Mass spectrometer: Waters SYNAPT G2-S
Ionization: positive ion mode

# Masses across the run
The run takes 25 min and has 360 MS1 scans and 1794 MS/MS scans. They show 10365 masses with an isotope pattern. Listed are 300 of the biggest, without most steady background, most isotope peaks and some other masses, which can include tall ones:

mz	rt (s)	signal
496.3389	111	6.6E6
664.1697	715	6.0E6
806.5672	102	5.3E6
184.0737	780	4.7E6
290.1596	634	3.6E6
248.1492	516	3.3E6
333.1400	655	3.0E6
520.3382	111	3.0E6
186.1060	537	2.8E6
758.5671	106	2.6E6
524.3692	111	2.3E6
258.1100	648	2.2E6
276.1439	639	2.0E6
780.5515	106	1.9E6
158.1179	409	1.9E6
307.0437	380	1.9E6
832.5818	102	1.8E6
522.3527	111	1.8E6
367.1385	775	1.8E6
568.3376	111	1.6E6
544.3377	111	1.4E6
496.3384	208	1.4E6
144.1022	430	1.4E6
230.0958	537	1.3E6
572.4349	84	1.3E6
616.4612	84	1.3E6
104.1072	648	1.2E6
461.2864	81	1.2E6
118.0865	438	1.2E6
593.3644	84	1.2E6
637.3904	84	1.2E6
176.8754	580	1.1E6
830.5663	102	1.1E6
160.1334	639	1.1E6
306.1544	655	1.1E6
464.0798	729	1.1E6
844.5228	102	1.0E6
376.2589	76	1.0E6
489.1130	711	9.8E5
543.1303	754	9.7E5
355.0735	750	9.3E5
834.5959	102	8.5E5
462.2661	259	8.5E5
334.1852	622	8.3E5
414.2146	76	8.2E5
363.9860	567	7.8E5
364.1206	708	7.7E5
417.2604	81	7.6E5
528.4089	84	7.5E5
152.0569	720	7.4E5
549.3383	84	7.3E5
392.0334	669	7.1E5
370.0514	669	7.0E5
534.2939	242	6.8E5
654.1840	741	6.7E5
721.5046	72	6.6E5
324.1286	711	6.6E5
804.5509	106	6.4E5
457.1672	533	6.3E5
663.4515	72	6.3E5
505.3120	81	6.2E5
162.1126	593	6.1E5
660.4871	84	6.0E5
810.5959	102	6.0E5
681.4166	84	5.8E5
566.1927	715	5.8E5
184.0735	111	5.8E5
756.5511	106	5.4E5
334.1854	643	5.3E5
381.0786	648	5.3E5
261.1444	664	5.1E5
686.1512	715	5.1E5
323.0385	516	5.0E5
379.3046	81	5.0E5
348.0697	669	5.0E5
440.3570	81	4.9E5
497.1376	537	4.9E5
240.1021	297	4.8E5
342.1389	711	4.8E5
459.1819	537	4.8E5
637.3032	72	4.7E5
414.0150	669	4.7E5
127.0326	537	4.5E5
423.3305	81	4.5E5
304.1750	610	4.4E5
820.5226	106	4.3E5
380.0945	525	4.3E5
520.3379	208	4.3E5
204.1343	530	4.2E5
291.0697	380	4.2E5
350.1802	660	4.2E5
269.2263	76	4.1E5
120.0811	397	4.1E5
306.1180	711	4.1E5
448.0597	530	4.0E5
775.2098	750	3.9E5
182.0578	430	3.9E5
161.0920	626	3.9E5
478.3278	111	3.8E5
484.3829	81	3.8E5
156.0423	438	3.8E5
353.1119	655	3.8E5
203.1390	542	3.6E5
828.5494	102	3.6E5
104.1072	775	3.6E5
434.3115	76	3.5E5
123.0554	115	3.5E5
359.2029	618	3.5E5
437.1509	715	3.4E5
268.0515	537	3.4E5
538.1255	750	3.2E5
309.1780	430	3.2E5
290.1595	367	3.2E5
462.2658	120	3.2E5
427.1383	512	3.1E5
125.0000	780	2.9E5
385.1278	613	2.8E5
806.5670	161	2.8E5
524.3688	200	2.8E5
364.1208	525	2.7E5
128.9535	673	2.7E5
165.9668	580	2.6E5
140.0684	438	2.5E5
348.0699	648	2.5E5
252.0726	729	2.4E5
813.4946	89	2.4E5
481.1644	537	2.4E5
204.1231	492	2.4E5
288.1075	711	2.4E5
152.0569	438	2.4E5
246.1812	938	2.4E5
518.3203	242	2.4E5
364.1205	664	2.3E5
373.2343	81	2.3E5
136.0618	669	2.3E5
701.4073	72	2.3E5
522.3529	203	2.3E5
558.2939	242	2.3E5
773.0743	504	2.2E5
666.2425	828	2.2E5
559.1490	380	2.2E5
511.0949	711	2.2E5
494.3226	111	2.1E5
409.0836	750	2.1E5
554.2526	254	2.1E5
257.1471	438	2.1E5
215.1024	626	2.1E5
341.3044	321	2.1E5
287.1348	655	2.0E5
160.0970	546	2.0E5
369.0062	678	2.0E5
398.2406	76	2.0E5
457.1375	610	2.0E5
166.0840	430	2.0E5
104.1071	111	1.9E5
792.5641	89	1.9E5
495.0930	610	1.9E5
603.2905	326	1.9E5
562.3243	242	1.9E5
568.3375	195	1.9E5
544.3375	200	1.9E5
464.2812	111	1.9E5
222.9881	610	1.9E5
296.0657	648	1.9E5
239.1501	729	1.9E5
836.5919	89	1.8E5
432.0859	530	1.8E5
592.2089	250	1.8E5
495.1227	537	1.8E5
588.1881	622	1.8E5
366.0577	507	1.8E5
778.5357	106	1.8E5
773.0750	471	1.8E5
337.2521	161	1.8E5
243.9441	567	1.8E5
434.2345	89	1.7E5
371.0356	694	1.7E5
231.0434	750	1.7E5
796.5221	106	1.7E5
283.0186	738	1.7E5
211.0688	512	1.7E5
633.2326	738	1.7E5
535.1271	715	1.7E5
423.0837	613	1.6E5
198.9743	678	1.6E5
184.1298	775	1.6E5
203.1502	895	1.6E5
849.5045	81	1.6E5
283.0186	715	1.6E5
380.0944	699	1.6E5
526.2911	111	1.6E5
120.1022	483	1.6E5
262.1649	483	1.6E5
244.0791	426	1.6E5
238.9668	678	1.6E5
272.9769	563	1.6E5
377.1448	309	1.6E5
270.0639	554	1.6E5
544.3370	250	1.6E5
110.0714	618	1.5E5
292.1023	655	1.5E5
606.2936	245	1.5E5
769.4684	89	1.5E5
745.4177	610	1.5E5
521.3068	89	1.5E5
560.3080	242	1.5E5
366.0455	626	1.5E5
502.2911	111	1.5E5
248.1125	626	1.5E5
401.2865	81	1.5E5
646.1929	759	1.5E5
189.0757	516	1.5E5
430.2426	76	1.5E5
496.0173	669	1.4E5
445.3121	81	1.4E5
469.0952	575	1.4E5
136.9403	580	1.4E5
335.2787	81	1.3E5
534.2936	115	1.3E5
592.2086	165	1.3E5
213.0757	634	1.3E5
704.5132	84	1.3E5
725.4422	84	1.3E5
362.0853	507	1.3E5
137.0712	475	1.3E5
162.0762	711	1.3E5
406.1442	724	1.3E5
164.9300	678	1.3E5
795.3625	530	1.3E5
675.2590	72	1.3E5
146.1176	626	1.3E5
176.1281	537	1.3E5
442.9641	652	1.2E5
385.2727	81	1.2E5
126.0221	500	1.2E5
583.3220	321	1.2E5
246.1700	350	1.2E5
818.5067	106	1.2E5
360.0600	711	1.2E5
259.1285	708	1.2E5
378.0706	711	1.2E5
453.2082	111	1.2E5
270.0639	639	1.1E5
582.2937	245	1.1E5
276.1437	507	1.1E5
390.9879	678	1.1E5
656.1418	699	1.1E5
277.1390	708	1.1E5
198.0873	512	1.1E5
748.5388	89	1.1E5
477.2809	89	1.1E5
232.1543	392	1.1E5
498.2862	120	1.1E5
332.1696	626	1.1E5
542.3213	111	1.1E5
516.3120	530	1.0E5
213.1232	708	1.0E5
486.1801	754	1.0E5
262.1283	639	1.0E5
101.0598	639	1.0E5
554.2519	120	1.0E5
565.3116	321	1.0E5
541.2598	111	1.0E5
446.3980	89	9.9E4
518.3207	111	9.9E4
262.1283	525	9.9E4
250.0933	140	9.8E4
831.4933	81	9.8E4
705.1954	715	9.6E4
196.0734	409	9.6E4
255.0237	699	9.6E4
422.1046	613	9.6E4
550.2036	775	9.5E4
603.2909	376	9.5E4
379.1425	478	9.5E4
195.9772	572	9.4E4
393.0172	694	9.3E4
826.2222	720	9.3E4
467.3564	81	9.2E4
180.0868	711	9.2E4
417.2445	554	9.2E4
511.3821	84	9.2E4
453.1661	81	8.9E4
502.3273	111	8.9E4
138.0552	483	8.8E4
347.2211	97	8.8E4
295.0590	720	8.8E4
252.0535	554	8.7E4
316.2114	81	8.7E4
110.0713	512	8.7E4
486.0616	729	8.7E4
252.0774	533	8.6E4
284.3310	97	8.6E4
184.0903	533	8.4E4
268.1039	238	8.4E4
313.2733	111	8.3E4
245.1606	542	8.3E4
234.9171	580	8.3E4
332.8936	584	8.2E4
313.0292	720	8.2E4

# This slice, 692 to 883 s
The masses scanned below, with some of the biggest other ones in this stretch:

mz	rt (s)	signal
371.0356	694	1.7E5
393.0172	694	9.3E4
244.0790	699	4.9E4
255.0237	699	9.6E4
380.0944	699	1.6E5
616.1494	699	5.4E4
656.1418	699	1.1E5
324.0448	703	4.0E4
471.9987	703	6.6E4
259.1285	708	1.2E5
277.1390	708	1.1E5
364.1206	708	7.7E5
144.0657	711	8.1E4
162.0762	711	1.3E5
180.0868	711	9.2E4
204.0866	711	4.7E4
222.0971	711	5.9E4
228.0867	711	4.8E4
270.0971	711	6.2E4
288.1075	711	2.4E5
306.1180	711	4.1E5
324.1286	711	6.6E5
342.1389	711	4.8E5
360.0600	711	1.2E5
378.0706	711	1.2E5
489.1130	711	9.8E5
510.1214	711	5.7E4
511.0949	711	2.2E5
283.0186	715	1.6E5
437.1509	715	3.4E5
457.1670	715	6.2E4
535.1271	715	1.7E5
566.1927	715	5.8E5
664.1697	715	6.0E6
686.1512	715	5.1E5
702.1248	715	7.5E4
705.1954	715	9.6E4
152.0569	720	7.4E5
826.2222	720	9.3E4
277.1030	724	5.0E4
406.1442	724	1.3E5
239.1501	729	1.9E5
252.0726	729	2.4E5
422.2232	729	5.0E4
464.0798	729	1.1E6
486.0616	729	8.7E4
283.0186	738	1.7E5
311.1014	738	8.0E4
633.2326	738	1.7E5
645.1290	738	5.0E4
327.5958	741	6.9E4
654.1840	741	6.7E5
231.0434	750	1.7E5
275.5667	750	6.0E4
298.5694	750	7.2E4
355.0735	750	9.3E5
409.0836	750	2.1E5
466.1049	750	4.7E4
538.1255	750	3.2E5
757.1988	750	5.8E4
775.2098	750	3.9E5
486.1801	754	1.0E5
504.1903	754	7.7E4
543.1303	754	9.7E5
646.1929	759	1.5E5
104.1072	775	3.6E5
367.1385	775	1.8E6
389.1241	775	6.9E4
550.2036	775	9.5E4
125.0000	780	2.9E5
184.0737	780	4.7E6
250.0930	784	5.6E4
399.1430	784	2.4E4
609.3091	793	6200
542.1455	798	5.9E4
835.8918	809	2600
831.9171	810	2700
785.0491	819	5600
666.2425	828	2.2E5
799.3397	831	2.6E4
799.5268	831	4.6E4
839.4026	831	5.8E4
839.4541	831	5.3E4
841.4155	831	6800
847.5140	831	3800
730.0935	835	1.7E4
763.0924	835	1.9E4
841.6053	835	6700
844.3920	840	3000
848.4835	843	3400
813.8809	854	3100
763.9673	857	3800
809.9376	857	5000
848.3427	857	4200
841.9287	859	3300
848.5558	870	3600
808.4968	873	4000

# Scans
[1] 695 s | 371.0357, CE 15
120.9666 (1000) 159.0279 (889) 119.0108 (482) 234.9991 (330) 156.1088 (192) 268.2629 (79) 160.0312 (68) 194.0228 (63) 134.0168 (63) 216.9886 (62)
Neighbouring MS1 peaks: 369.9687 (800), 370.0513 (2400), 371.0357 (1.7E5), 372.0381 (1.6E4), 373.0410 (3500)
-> Tentatively Inosine-5'-monophosphate, O=c1nc[nH]c2c1ncn2C1OC(COP(=O)(O)O)C(O)C1O (C10H13N4O8P, [M+Na]+).

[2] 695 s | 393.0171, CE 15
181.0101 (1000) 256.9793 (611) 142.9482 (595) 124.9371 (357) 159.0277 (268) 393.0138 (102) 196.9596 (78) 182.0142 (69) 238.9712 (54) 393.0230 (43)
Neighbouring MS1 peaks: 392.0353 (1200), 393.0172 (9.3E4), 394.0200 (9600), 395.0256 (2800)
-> Appears at about the same time as scan 1, and the two masses fit one molecule, C10H13N4O8P, as [M+Na]+ there and [M+2Na-H]+ here. Without that clue: Unassigned.

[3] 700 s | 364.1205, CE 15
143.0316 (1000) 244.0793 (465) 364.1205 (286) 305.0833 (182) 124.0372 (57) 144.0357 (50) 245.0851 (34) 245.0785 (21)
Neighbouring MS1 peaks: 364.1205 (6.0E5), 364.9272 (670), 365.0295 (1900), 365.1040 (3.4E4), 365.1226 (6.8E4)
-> C12H23NNaO10+; most likely C12H23NO10 as [M+Na]+. No structure assigned. (p = 0.98).
Peak formulas, by exact mass:
124.0372: C4H7NNaO2+
143.0316: C4H8NaO4+
244.0793: C8H15NNaO6+ (C4H8O4 lost)
305.0833: C10H18NaO9+ (C2H5NO lost)
364.1205: precursor

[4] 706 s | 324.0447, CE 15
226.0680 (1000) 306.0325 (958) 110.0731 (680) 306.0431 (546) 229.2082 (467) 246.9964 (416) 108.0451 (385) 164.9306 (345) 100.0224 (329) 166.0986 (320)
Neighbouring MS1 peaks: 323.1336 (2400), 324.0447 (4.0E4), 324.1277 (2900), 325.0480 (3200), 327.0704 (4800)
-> Ion formula probably C8H16NNaO9P+.

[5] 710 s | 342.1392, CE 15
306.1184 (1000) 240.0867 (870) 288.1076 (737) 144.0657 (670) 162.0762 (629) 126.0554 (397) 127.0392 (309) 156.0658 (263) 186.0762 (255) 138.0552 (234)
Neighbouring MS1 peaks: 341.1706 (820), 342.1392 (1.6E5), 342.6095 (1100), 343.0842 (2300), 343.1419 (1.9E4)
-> Comes out with scan 3, and the two masses fit one molecule, C12H23NO10, as [M+Na]+ there and [M+H]+ here. The ion is then C12H24NO10+.
Possible structures for C12H23NO10 [M+H]+ (probability):
O=C(CNC1C(O)OC(CO)C(O)C1O)C(O)C(O)C(O)CO 0.10
O=CC(NCC(=O)C(O)C(O)C(O)CO)C(O)C(O)C(O)CO (in silico) 0.06
other 0.84
Peak formulas, by exact mass:
126.0554: C6H8NO2+
127.0392: C6H7O3+
138.0552: C7H8NO2+
144.0657: C6H10NO3+ (C6H14O7 lost)
156.0658: C7H10NO3+
162.0762: C6H12NO4+ (C6H12O6 lost)
186.0762: C8H12NO4+
240.0867: C11H14NO5+
288.1076: C12H18NO7+ (3 H2O lost)
306.1184: C12H20NO8+ (2 H2O lost)

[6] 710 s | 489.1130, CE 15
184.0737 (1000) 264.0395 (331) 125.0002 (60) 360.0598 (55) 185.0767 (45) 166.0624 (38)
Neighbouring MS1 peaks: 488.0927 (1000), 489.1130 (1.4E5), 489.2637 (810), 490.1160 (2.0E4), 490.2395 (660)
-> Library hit: Citicoline; C14H26N4O11P2; [M+H]+; P(=O)(O)(OCC1OC(n2ccc(N)nc2=O)C(O)C1O)OP(=O)([O-])OCC[N+](C)(C)C. Belongs to Pyrimidine nucleotides.
Peak formulas, by exact mass:
125.0002: C2H6O4P+
184.0737: C5H15NO4P+ phosphocholine head group

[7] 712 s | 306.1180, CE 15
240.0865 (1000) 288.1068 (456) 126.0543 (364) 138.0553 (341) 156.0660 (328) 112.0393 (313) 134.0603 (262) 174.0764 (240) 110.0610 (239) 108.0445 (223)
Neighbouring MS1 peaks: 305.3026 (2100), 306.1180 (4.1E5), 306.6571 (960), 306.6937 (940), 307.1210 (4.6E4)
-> Composition C12H20NO8+; not identified further. (p = 0.92).
Possible structures for C12H23NO10 [M+H-2H2O]+ (probability):
O=C(CNC1C(O)OC(CO)C(O)C1O)C(O)C(O)C(O)CO 0.11
other 0.89
Peak formulas, by exact mass:
108.0445: C6H6NO+ (C6H14O7 lost)
110.0610: C6H8NO+ (C6H12O7 lost)
112.0393: C5H6NO2+ (C7H14O6 lost)
126.0543: C6H8NO2+ (C6H12O6 lost)
134.0603: C8H8NO+
138.0553: C7H8NO2+ (C5H12O6 lost)
156.0660: C7H10NO3+ (C5H10O5 lost)
174.0764: C7H12NO4+ (C5H8O4 lost)
240.0865: C11H14NO5+
288.1068: C12H18NO7+ (H2O lost)

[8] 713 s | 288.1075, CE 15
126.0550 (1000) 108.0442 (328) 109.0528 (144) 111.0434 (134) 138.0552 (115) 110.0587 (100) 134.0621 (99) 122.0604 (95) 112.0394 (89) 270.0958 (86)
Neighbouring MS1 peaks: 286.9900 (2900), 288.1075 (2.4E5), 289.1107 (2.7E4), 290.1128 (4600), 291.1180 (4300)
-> Elutes with scan 7, and together they fit one molecule, C12H19NO8, as [M+H]+ there and [M+H-H2O]+ here. So this ion is probably C12H18NO7+.
Peak formulas, by exact mass:
108.0442: C6H6NO+ (C6H12O6 lost)
109.0528: C6H7NO+•
111.0434: C6H7O2+ (C6H11NO5 lost)
112.0394: C5H6NO2+ (C7H12O5 lost)
122.0604: C7H8NO+ (C5H10O6 lost)
126.0550: C6H8NO2+ (C6H10O5 lost)
138.0552: C7H8NO2+ (C5H10O5 lost)
270.0958: C12H16NO6+ (H2O lost)

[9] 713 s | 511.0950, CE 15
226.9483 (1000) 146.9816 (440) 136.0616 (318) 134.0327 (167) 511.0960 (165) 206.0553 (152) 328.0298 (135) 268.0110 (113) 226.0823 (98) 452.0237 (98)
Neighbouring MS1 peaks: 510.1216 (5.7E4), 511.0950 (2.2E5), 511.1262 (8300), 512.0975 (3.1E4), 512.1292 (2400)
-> Elutes with scan 6, and the two masses fit one molecule, C14H26N4O11P2, as [M+H]+ there and [M+Na]+ here. Tentative: Citicoline (C14H26N4O11P2, [M+Na]+), C[N+](C)(C)CCOP(=O)([O-])OP(=O)(O)OCC1OC(n2ccc(N)nc2=O)C(O)C1O, or a close isomer. Class: Pyrimidine nucleotides.
Peak formulas, by exact mass:
134.0327: C4H5N3NaO+
146.9816: C2H5NaO4P+
226.0823: C9H12N3O4+
452.0237: C11H17N3NaO11P2+ (C3H9N lost)
511.0960: precursor

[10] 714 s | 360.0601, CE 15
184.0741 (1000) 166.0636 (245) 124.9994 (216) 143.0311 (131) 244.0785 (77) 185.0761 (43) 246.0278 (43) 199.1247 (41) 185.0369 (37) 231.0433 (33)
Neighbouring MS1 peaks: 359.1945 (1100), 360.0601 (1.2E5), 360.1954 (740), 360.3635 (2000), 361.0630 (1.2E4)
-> Unknown.

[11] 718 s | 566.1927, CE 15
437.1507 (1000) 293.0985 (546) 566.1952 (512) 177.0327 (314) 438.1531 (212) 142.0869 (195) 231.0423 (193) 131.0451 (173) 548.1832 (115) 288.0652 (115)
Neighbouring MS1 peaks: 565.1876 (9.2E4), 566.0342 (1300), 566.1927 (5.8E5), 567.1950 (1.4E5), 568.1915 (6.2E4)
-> Precursor ion composition C27H26F2N7O5+; no structure assigned.
Peak formulas, by exact mass:
131.0451: C4H7N2O3+
142.0869: C7H12NO2+
548.1832: C27H24F2N7O4+ (H2O lost)
566.1952: precursor

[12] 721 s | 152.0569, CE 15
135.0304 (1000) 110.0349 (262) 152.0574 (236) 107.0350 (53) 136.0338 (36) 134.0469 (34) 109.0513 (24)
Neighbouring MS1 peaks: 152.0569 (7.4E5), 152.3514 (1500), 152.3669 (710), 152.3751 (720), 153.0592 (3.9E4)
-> Composition C5H6N5O+; not identified further. (p = 1.00). Class: Imidazopyrimidines.
Peak formulas, by exact mass:
107.0350: C4H3N4+ (CH3NO lost)
110.0349: C4H4N3O+ (CH2N2 lost)
135.0304: C5H3N4O+ (NH3 lost)
152.0574: precursor

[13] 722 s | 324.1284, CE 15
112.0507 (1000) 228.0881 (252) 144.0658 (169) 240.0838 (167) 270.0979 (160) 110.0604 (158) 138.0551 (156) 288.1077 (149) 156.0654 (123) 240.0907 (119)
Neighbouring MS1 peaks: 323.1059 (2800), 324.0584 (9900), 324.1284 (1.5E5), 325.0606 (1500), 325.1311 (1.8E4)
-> Composition C12H22NO9+; not identified further. (p = 0.97).
Peak formulas, by exact mass:
110.0604: C6H8NO+
138.0551: C7H8NO2+
144.0658: C6H10NO3+ (C6H12O6 lost)
156.0654: C7H10NO3+ (C5H12O6 lost)
228.0881: C10H14NO5+
270.0979: C12H16NO6+ (3 H2O lost)
288.1077: C12H18NO7+ (2 H2O lost)

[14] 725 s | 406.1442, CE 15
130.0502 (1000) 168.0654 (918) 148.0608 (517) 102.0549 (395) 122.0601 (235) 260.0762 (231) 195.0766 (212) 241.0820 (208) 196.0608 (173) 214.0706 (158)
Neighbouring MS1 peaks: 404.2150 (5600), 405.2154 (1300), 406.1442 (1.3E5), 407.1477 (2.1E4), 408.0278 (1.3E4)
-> C15H24N3O10+; most likely C15H23N3O10 as [M+H]+. No structure assigned. (p = 1.00). Class: Carboxylic acids and derivatives.
Possible structures for C15H23N3O10 [M+H]+ (probability):
H-gamma-Glu-gamma-Glu-Glu-OH, NC(CCC(=O)NC(CCC(=O)NC(CCC(=O)O)C(=O)O)C(=O)O)C(=O)O 0.44
H-Glu-Glu-Glu-OH, NC(CCC(=O)O)C(=O)NC(CCC(=O)O)C(=O)NC(CCC(=O)O)C(=O)O 0.03
other 0.53
Peak formulas, by exact mass:
102.0549: C4H8NO2+
122.0601: C7H8NO+
130.0502: C5H8NO3+
148.0608: C5H10NO4+
168.0654: C8H10NO3+
195.0766: C9H11N2O3+
196.0608: C9H10NO4+
214.0706: C9H12NO5+ (C6H12N2O5 lost)
241.0820: C10H13N2O5+ (C5H11NO5 lost)
260.0762: C10H14NO7+ (C5H10N2O3 lost)

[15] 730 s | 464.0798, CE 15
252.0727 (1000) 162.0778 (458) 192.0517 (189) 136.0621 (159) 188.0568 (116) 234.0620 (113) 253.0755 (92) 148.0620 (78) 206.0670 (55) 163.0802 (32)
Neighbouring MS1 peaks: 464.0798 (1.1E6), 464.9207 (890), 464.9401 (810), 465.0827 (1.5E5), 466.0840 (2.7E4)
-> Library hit: 2-[[9-[(2S,3S,4R,5R)-3,4-dihydroxy-5-(phosphonooxymethyl)oxolan-2-yl]purin-6-yl]amino]butanedioic acid; C14H18N5O11P; [M+H]+; O=C(O)CC(Nc1ncnc2c1ncn2C1OC(COP(=O)(O)O)C(O)C1O)C(=O)O. Class: Nucleosides, nucleotides, and analogues > Purine nucleotides.
Peak formulas, by exact mass:
136.0621: C5H6N5+ protonated adenine
148.0620: C6H6N5+
162.0778: C7H8N5+

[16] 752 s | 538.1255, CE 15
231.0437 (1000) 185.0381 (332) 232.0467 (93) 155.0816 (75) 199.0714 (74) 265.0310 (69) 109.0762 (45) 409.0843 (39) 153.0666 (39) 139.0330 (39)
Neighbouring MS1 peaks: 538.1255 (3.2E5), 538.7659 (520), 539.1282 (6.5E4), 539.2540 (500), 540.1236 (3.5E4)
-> C18H28N5O10S2+; most likely C18H27N5O10S2 as [M+H]+. No structure assigned. (p = 0.94). Class: Carboxylic acids and derivatives.
Peak formulas, by exact mass:
109.0762: C6H9N2+
155.0816: C7H11N2O2+
199.0714: C8H11N2O4+

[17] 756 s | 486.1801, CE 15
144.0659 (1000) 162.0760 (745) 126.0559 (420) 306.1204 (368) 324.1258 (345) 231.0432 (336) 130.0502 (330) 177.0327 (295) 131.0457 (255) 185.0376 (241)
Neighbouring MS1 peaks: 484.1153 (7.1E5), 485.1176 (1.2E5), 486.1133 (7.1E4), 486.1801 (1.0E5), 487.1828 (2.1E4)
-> Composition C18H32NO14+; not identified further. (p = 0.98).
Peak formulas, by exact mass:
126.0559: C6H8NO2+
130.0502: C5H8NO3+
144.0659: C6H10NO3+
162.0760: C6H12NO4+
306.1204: C12H20NO8+ (C6H12O6 lost)

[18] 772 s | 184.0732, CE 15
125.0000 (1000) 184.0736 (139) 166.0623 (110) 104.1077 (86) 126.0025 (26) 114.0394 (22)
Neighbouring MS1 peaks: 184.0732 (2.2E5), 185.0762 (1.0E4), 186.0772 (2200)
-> Composition C5H15NO4P+; not identified further. (p = 1.00).
Peak formulas, by exact mass:
104.1077: C5H14NO+ (HPO3 lost)
125.0000: C2H6O4P+ (C3H9N lost)
166.0623: C5H13NO3P+ (H2O lost)
184.0736: precursor

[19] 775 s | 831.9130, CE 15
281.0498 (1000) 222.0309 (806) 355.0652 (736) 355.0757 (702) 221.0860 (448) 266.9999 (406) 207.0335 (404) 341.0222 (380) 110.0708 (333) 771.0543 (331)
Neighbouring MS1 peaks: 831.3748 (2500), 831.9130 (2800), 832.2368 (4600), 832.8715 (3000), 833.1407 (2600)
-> By mass alone: 110.0708 C5H8N3+. Commonly read as 110.0708 (histidine immonium), though other structures fit. The spectrum may be mixed.

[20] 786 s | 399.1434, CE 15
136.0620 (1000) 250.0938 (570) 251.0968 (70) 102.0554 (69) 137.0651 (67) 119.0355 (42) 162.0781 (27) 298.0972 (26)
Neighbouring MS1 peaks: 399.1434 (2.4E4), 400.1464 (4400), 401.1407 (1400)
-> Composition C15H23N6O5S+; not identified further. (p = 1.00). Class: 5'-deoxyribonucleosides.
Peak formulas, by exact mass:
102.0554: C4H8NO2+
119.0355: C5H3N4+
136.0620: C5H6N5+
250.0938: C10H12N5O3+ (C5H11NO2S lost)

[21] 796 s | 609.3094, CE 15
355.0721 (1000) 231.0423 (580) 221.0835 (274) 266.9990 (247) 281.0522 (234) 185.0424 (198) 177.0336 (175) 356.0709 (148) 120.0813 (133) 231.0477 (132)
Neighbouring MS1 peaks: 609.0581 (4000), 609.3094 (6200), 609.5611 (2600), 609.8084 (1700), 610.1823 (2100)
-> By mass alone: 120.0813 C8H10N+. The spectrum may be mixed.

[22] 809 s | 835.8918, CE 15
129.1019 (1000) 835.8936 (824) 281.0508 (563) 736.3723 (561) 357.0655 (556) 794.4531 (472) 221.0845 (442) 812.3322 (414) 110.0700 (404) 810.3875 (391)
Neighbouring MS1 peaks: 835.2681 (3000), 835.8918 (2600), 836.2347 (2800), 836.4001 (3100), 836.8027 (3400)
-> Not annotated. The spectrum may be mixed.

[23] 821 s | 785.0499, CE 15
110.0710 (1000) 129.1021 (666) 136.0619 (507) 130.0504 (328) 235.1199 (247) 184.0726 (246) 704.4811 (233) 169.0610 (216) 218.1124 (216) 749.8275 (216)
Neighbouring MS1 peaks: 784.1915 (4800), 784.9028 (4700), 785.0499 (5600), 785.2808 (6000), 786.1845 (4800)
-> By mass alone: 130.0504 C5H8NO3+, 110.0710 C5H8N3+. Commonly read as 110.0710 (histidine immonium), though other structures fit. The spectrum may be mixed.

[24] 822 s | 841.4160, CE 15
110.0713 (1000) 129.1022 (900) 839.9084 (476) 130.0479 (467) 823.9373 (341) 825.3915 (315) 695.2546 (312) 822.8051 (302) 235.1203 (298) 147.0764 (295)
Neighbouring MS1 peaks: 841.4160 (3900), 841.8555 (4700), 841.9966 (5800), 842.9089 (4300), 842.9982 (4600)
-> By mass alone: 147.0764 C5H11N2O3+. The spectrum may be mixed.

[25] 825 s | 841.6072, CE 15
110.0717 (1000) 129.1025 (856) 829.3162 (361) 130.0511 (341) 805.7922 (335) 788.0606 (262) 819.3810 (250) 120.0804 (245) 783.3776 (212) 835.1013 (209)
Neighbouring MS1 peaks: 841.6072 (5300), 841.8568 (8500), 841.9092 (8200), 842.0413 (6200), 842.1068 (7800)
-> By mass alone: 120.0804 C8H10N+. Commonly read as 120.0804 (phenylalanine immonium), though other structures fit. The spectrum may be mixed.

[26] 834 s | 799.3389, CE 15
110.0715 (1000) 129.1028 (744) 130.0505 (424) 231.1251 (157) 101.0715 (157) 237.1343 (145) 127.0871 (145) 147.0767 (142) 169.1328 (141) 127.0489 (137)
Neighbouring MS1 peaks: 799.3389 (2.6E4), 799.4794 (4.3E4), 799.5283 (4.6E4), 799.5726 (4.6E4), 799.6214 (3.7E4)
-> Likely multiply charged ion. Another ion of the same compound would help confirm this. (p = 0.90) The spectrum may be mixed.

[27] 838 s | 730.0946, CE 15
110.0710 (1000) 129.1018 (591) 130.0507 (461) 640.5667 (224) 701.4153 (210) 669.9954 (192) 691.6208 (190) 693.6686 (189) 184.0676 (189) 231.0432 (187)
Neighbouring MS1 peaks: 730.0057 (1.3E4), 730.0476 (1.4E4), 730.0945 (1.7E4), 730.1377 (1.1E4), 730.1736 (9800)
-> By mass alone: 130.0507 C5H8NO3+. The spectrum may be mixed.

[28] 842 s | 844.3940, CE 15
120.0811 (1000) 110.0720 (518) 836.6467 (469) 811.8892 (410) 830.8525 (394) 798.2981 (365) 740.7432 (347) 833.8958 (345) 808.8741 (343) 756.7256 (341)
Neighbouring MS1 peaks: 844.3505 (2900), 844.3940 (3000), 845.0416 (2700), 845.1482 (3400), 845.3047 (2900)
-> By mass alone: 120.0811 C8H10N+. Commonly read as 120.0811 (phenylalanine immonium), though other structures fit. The spectrum may be mixed.

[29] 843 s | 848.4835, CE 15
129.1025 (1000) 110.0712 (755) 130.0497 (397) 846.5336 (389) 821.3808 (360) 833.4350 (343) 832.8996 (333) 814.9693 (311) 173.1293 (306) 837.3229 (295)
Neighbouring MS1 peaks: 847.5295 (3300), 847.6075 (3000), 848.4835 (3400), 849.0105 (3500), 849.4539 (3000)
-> By mass alone: 130.0497 C5H8NO3+. The spectrum may be mixed.

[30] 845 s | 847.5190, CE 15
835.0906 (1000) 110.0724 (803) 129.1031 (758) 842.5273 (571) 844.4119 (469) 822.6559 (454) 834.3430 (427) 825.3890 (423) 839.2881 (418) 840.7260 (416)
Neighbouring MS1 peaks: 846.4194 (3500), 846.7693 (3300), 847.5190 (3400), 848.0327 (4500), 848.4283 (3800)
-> By mass alone: 129.1031 C6H13N2O+. The spectrum may be mixed.

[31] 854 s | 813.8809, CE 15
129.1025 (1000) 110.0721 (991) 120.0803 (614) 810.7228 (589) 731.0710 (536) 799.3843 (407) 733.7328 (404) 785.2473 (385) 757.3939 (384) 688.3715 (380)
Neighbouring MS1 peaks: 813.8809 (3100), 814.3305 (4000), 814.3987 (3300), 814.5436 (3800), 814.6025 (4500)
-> By mass alone: 120.0803 C8H10N+. Commonly read as 120.0803 (phenylalanine immonium), though other structures fit. The spectrum may be mixed.

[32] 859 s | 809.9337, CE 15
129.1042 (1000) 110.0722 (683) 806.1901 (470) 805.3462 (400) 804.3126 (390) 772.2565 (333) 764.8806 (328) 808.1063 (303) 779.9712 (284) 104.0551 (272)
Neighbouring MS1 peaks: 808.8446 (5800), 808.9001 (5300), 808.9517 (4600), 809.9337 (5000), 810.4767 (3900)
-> Precursor loses C2H7N to 764.8806. The spectrum may be mixed.

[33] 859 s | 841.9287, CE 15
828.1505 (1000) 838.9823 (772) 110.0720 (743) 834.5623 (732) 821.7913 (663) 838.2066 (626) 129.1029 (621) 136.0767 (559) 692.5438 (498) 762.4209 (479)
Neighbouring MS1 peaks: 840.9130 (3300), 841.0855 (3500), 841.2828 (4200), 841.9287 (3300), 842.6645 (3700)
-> By mass alone: 136.0767 C8H10NO+, 129.1029 C6H13N2O+. Commonly read as 136.0767 (tyrosine immonium), though other structures fit. The spectrum may be mixed.

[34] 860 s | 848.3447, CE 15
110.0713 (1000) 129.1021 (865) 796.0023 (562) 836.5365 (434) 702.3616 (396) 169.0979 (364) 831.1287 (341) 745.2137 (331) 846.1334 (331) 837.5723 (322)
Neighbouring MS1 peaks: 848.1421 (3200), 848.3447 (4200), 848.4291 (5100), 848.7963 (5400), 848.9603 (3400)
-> No confident match or formula. The spectrum may be mixed.

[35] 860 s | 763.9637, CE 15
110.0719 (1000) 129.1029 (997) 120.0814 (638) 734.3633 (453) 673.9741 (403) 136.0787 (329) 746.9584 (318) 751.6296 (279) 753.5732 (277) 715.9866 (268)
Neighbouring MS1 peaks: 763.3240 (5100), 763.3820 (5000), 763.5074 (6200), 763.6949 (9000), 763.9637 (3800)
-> By mass alone: 129.1029 C6H13N2O+, 120.0814 C8H10N+. Commonly read as 120.0814 (phenylalanine immonium), though other structures fit. The spectrum may be mixed.

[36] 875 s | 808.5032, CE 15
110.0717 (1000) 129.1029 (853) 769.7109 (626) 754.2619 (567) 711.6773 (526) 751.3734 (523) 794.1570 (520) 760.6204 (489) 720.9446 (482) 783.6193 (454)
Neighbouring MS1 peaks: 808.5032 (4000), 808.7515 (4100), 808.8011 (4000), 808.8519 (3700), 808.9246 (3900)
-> Ion formula probably C42H76NNaO10P+. Another ion of the same compound would help confirm this. The spectrum may be mixed.

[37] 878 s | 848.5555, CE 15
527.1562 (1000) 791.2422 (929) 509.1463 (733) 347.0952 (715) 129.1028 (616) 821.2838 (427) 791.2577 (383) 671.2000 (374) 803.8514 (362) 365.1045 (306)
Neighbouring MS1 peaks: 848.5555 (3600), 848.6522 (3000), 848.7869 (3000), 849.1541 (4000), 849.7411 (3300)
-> Ion formula probably C46H84KNO8P+. Another ion of the same compound would help confirm this. Some main peaks are unassigned, so the spectrum may be mixed. The spectrum may be mixed.

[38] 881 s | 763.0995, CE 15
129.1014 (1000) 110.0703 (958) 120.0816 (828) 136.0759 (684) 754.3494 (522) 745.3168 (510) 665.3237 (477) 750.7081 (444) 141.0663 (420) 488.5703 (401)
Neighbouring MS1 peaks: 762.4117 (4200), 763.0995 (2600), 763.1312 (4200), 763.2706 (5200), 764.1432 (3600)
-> By mass alone: 120.0816 C8H10N+. Commonly read as 120.0816 (phenylalanine immonium), though other structures fit. The spectrum may be mixed.

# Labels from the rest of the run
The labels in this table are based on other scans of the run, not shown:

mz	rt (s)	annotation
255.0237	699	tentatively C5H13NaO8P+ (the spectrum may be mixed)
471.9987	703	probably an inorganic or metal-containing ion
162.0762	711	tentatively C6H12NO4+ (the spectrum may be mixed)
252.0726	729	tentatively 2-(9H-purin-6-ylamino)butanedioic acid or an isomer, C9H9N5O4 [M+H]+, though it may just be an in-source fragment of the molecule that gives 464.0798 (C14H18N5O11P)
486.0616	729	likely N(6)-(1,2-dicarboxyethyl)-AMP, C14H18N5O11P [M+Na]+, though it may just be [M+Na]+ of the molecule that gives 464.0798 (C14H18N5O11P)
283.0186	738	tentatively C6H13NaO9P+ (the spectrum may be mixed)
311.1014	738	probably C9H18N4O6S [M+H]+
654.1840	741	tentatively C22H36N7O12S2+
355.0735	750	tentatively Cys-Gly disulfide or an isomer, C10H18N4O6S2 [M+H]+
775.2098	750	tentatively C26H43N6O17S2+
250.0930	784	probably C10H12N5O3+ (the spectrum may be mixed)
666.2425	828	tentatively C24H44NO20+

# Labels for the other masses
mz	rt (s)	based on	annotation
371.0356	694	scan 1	tentatively Inosine-5'-monophosphate, C10H13N4O8P [M+Na]+
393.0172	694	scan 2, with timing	probably [M+2Na-H]+ of the molecule that gives 371.0356 (tentatively Inosine-5'-monophosphate)
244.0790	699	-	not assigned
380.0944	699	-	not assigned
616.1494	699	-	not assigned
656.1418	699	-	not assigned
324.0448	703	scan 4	tentatively C8H16NNaO9P+
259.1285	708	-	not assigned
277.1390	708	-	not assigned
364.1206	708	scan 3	probably C12H23NO10 [M+Na]+
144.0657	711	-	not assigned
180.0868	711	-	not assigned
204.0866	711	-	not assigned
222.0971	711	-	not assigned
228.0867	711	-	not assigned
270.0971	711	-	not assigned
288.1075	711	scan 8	C12H18NO7+
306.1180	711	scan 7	C12H20NO8+
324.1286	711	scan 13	C12H22NO9+
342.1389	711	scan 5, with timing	probably [M+H]+ of the molecule that gives 364.1206 (C12H23NO10)
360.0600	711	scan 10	not assigned
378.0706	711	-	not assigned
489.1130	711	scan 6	putatively Citicoline, C14H26N4O11P2 [M+H]+
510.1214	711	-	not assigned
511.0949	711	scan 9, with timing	probably [M+Na]+ of the molecule that gives 489.1130 (putatively Citicoline)
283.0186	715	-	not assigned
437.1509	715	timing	probably an in-source fragment of the molecule that gives 566.1927 (C27H26F2N7O5+)
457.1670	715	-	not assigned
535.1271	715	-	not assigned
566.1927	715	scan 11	C27H26F2N7O5+
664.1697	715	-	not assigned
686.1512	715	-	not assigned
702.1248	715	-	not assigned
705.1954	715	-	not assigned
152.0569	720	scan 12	C5H6N5O+
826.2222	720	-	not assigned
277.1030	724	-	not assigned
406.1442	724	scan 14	probably C15H23N3O10 [M+H]+
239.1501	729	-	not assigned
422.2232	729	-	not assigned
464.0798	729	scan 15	putatively 2-[[9-[(2S,3S,4R,5R)-3,4-dihydroxy-5-(phosphonooxymethyl)oxolan-2-yl]purin-6-yl]amino]butanedioic acid, C14H18N5O11P [M+H]+
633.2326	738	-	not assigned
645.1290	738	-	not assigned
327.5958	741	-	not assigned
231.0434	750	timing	probably an in-source fragment of the molecule that gives 538.1255 (C18H27N5O10S2)
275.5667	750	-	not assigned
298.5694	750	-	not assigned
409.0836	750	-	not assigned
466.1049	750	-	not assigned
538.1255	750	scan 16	probably C18H27N5O10S2 [M+H]+
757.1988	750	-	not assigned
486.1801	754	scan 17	C18H32NO14+
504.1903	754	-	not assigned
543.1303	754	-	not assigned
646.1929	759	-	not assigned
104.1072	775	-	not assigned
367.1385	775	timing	probably [2M+H]+ of the molecule that gives 184.0737 (C5H14NO4P)
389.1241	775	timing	probably [2M+Na]+ of the molecule that gives 184.0737 (C5H14NO4P)
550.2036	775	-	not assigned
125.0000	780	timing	probably an in-source fragment of the molecule that gives 184.0737 (C5H14NO4P)
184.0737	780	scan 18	C5H15NO4P+, which with 367.1385, 389.1241 and 125.0000 fits [M+H]+ of C5H14NO4P
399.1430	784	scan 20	C15H23N6O5S+
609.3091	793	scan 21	not assigned
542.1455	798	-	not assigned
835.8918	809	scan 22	not assigned
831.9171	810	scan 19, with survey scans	probably an isotope peak of 831.2519
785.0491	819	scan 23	not assigned
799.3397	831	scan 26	probably a multiply charged ion
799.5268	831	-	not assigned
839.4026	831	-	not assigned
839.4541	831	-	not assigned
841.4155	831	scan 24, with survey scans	probably an isotope peak of 840.7666
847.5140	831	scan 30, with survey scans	probably an isotope peak of 847.1943
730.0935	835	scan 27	not assigned
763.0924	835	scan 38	not assigned
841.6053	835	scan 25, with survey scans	probably an isotope peak of 839.6025
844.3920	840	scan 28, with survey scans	probably an isotope peak of 843.7072
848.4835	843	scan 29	not assigned
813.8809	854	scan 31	not assigned
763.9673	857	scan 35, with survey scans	probably an isotope peak of 763.4678
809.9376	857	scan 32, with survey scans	probably an isotope peak of 809.5954
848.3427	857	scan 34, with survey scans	probably an isotope peak of 848.0182
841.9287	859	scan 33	not assigned
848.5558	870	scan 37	tentatively C46H84KNO8P+ (the spectrum may be mixed)
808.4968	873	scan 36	tentatively C42H76NNaO10P+ (the spectrum may be mixed)

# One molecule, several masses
- At 694 s, 2 masses probably come from one molecule, tentatively Inosine-5'-monophosphate (C10H13N4O8P): 371.0356 [M+Na]+ and 393.0172 [M+2Na-H]+.
- At 708 s, 2 masses probably come from one molecule, C12H23NO10: 364.1206 [M+Na]+ and 342.1389 [M+H]+.
- At 711 s, 2 masses probably come from one molecule, putatively Citicoline (C14H26N4O11P2): 489.1130 [M+H]+ and 511.0949 [M+Na]+.
- At 750 s, 2 masses probably come from one molecule, C18H27N5O10S2: 538.1255 [M+H]+ and 231.0434 fragment.
- At 780 s, 4 masses probably come from one molecule, C5H14NO4P: 184.0737 [M+H]+, 367.1385 [2M+H]+, 389.1241 [2M+Na]+ and 125.0000 fragment.